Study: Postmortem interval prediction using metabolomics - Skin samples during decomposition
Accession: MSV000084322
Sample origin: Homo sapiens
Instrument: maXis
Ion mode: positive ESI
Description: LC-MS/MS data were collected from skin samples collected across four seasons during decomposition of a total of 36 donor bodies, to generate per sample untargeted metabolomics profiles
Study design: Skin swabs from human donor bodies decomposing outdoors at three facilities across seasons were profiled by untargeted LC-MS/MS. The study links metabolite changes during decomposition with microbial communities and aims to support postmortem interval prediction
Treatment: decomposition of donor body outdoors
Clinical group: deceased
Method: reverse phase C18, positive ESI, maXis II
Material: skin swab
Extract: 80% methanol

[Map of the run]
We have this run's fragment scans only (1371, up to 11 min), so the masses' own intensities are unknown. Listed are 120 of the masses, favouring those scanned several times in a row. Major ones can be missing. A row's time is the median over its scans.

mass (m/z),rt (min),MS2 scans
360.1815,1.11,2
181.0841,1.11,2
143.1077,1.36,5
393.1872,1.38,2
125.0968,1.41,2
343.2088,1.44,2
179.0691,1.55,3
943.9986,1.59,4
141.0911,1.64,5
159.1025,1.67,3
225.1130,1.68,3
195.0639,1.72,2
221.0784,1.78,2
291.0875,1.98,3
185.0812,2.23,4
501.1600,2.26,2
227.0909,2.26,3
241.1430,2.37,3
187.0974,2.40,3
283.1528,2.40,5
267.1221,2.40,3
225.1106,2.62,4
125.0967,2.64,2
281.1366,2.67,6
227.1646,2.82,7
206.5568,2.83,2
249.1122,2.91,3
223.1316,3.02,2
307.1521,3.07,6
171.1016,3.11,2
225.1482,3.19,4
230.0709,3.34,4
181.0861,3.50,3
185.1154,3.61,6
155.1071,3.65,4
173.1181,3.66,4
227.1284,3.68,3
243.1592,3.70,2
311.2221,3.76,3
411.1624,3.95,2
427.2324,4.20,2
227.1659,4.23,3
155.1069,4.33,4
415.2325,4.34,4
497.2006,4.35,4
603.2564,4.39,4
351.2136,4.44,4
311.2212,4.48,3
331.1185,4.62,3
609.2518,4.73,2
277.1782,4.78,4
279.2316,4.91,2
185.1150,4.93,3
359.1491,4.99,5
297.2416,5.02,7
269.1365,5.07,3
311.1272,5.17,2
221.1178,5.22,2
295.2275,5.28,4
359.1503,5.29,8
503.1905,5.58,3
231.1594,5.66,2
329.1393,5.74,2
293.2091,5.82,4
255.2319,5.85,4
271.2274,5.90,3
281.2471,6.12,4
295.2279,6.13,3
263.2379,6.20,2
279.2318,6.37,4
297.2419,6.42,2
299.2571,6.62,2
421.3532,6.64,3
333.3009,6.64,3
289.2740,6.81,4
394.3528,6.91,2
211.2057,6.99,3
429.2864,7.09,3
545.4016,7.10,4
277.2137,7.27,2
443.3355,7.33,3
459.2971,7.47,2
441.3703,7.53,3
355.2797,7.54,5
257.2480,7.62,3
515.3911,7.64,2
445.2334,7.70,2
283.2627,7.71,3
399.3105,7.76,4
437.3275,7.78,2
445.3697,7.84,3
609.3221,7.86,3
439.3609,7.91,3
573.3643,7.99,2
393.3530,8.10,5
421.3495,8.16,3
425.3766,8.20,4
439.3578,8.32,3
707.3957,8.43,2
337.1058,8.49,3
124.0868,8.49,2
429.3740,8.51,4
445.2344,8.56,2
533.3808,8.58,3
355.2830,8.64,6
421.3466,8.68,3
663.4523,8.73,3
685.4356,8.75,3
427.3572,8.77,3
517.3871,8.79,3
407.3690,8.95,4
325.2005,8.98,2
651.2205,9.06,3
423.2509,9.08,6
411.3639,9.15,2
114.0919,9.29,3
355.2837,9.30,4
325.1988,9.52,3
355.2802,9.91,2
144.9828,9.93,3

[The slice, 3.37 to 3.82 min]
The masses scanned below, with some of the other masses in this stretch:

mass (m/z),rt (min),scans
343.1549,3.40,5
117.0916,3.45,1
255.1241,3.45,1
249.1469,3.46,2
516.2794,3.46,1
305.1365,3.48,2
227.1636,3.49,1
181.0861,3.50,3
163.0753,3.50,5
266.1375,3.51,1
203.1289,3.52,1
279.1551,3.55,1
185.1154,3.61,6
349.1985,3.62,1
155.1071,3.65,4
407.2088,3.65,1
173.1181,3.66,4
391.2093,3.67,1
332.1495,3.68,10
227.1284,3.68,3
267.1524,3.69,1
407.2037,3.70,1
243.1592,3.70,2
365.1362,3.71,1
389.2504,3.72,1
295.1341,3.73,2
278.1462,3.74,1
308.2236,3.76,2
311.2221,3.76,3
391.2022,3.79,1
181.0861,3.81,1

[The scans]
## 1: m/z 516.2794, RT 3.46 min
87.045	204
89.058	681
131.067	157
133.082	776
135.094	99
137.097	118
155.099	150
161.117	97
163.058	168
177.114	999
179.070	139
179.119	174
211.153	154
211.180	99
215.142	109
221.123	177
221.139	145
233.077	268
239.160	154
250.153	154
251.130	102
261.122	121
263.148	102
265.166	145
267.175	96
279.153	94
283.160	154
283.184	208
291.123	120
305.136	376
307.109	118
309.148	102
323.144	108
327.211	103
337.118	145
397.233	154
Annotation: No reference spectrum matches. No formula scored well. By mass alone: 89.058 C4H9O2+, 87.045 C4H7O2+.

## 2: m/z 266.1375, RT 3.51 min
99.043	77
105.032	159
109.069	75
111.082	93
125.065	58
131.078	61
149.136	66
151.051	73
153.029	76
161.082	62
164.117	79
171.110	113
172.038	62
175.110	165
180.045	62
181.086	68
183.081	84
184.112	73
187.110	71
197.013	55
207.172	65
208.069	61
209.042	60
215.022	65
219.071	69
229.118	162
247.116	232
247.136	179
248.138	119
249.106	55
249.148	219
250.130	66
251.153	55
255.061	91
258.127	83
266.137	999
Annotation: Tentative composition C12H21NNaO4+. Another ion of the same compound would help confirm this.

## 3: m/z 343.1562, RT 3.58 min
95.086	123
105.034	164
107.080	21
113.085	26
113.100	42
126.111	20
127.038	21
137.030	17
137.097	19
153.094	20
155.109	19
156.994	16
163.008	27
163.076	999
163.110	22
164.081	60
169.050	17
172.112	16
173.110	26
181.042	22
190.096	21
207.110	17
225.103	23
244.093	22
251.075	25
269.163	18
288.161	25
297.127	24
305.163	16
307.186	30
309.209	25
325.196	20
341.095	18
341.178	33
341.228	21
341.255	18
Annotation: [M+H]+ of C20H22O5; a weak lead is Di(propylene glycol) dibenzoate, CC(COCC(C)OC(=O)c1ccccc1)OC(=O)c1ccccc1 or something close to it.
Peak formulas, by exact mass: 95.086 = C7H11+; 105.034 = C7H5O+; 163.076 = C10H11O2+
Structure candidates for C20H22O5 [M+H]+, most likely first: Di(propylene glycol) dibenzoate, CC(COCC(C)OC(=O)c1ccccc1)OC(=O)c1ccccc1: 0.43; 3-(3-benzoyloxypropoxy)propyl benzoate, O=C(OCCCOCCCOC(=O)c1ccccc1)c1ccccc1: 0.05; 2-(2-benzoyloxypropoxy)propyl benzoate, CC(COC(=O)c1ccccc1)OCC(C)OC(=O)c1ccccc1: 0.03; none of these: 0.49

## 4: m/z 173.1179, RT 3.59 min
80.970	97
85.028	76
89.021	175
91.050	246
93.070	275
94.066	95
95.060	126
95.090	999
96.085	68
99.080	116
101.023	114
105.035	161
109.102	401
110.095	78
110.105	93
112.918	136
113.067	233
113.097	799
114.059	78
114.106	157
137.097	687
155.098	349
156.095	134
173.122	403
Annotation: The ion is C9H17O3+. This scan alone may not settle the call.

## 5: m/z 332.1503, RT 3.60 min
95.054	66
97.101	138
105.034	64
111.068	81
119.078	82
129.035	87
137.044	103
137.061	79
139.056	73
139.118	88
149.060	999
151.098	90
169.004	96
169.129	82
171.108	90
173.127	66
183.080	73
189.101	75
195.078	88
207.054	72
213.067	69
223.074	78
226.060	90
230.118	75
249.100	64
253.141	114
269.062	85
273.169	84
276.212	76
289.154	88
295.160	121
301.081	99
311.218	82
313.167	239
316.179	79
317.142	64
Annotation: Tentative composition C18H22NO5+.
Peak formulas, by exact mass: 97.101 = C7H13+; 105.034 = C7H5O+; 129.035 = C9H5O+; 137.044 = C4H9O5+; 137.061 = C8H9O2+; 139.056 = C11H7+; 149.060 = C9H9O2+; 151.098 = C6H15O4+; 183.080 = C13H11O+; 223.074 = C15H11O2+; 230.118 = C14H16NO2+

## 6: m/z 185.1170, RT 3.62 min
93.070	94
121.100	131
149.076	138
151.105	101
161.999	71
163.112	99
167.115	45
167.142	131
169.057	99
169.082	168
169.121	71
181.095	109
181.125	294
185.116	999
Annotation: The ion is C10H17O3+. This scan alone may not settle the call.

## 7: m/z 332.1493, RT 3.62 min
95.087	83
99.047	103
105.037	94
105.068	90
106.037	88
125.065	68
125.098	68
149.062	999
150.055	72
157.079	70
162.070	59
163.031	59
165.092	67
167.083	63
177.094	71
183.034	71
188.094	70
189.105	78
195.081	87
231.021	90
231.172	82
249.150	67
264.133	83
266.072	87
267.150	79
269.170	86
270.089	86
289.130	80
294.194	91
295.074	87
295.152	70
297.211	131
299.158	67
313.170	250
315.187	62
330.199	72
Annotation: Tentative composition C18H22NO5+. This scan alone may not settle the call. Some main peaks are unassigned, so the spectrum may be mixed.

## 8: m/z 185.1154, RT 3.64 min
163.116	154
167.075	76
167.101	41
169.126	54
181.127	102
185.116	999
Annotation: Tentative composition C10H17O3+. This scan alone may not settle the call.

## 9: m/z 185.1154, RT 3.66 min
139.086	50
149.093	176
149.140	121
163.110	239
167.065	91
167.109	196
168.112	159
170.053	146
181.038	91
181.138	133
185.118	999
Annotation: Tentative composition C10H17O3+. This scan alone may not settle the call.

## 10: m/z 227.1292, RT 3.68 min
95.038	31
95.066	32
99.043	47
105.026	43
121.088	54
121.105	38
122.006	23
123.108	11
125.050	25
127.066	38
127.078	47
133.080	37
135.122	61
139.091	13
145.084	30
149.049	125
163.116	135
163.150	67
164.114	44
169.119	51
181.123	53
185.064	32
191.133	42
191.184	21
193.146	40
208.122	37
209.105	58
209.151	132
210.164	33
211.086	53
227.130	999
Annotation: The ion is C12H19O4+. This scan alone may not settle the call.

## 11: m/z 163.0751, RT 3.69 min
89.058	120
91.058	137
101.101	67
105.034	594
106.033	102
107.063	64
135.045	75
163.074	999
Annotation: The ion is C10H11O2+. This scan alone may not settle the call.
Peak formulas, by exact mass: 105.034 = C7H5O+ (loss of C3H6O); 135.045 = C8H7O2+ (loss of C2H4); 163.074 = precursor
Structure candidates, most likely first: Allyl benzoate, C=CCOC(=O)c1ccccc1 as [M+H]+: 0.34; Benzoylacetone, CC(=O)CC(=O)c1ccccc1 as [M+H]+: 0.10; 3-hydroxypropyl benzoate, O=C(OCCCO)c1ccccc1 as [M+H-H2O]+: 0.05; none of these: 0.51

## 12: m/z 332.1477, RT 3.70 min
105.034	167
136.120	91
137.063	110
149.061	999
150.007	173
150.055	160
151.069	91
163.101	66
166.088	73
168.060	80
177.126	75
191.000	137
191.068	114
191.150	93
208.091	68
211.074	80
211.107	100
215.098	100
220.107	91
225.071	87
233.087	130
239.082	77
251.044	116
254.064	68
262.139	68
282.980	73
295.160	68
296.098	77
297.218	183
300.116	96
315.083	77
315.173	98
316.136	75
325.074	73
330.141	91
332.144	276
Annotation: Tentative composition C18H22NO5+.
Peak formulas, by exact mass: 105.034 = C7H5O+; 149.061 = C9H9O2+; 150.055 = C8H8NO2+; 166.088 = C9H12NO2+; 177.126 = C12H17O+; 211.074 = C14H11O2+
Structure candidates for C18H18O5 [M+NH4]+, most likely first: Diethylene glycol dibenzoate, O=C(OCCOCCOC(=O)c1ccccc1)c1ccccc1: 0.12; none of these: 0.88

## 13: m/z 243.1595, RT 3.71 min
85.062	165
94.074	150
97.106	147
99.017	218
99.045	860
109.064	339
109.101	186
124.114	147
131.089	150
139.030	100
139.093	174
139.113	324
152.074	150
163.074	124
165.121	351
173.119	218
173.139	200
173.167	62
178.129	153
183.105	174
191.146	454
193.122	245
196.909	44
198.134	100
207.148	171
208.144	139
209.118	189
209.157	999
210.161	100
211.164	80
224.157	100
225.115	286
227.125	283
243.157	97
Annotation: Tentative composition C13H23O4+. This scan alone may not settle the call. Some main peaks are unassigned, so the spectrum may be mixed.

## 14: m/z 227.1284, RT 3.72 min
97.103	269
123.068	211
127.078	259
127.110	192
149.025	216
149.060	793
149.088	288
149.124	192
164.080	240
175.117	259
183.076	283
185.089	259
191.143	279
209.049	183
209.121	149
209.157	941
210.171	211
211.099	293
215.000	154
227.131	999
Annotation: The ion is C12H19O4+. This scan alone may not settle the call. Some main peaks are unassigned, so the spectrum may be mixed.

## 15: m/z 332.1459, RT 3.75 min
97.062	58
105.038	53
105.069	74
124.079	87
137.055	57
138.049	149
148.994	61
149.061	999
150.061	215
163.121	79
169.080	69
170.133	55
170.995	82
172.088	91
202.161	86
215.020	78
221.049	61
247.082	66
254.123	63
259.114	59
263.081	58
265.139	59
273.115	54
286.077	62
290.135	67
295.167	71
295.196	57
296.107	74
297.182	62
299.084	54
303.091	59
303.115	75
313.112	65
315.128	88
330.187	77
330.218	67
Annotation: Likely Diethylene glycol dibenzoate, O=C(OCCOCCOC(=O)c1ccccc1)c1ccccc1 (C18H18O5, [M+NH4]+). Likely class: Benzene and substituted derivatives. This scan alone may not settle the call.
Peak formulas, by exact mass: 105.069 = C8H9+; 149.061 = C9H9O2+; 202.161 = C14H20N+; 273.115 = C16H17O4+ (loss of C2H5NO)
Structure candidates for C18H18O5 [M+NH4]+, most likely first: Diethylene glycol dibenzoate, O=C(OCCOCCOC(=O)c1ccccc1)c1ccccc1: 0.84; none of these: 0.16

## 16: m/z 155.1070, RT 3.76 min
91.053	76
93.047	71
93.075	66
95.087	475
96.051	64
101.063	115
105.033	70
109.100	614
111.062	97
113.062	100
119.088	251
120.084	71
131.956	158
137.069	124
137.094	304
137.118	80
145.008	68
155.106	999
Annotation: The ion is C9H15O2+. This scan alone may not settle the call.

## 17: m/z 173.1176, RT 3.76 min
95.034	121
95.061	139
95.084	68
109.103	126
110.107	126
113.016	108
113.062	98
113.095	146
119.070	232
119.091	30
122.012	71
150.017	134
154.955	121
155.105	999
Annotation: Likely formula C9H16O3 ([M+H]+, ion C9H17O3+).
Peak formulas, by exact mass: 109.103 = C8H13+ (loss of CH2O2 + H2O); 113.095 = C7H13O+ (loss of C2H4O2); 119.070 = C5H11O3+ (loss of C4H6); 155.105 = C9H15O2+ (loss of H2O)
Structure candidates for C9H16O3 [M+H]+, most likely first: 5-butyl-3-hydroxy-4-methyloxolan-2-one, CCCCC1OC(=O)C(O)C1C: 0.14; FA 9:1+1O, O=CCCCCCCCC(=O)O: 0.05; 3-oxo-nonanoic acid, CCCCCCC(=O)CC(=O)O: 0.03; none of these: 0.78

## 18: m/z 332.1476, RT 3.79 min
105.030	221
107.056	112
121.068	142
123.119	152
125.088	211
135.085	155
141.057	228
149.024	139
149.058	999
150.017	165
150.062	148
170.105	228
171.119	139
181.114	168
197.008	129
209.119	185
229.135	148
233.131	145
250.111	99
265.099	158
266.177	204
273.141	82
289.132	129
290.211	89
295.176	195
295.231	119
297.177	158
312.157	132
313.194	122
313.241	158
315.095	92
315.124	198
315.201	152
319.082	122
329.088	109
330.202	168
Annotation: Tentative composition C18H22NO5+. Some main peaks are unassigned, so the spectrum may be mixed.

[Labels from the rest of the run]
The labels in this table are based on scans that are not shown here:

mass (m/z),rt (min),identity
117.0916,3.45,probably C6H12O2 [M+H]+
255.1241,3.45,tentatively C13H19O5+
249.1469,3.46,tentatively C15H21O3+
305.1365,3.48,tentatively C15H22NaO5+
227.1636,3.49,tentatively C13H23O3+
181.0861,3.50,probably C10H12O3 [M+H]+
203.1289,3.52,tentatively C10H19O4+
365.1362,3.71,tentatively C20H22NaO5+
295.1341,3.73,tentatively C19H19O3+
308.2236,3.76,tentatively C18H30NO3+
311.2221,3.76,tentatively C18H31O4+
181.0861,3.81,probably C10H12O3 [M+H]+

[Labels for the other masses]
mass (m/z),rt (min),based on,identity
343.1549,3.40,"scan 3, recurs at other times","tentatively Di(propylene glycol) dibenzoate or an isomer, C20H22O5 [M+H]+, usually a lab contaminant (perhaps background, or a peak's tail)"
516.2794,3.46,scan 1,unlabelled
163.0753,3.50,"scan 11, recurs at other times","probably C10H11O2+ (perhaps background, or a peak's tail)"
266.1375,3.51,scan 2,tentatively C12H21NNaO4+
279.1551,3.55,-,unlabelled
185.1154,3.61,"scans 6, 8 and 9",probably C10H17O3+
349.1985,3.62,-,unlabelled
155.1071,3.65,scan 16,probably C9H15O2+
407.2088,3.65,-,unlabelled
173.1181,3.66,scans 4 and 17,probably C9H16O3 [M+H]+
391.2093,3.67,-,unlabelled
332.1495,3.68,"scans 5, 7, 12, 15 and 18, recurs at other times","likely Diethylene glycol dibenzoate, C18H18O5 [M+NH4]+, usually a lab contaminant (perhaps background, or a peak's tail)"
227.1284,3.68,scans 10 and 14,probably C12H19O4+
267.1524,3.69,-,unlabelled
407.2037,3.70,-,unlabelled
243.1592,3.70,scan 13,tentatively C13H23O4+ (the spectrum may be mixed)
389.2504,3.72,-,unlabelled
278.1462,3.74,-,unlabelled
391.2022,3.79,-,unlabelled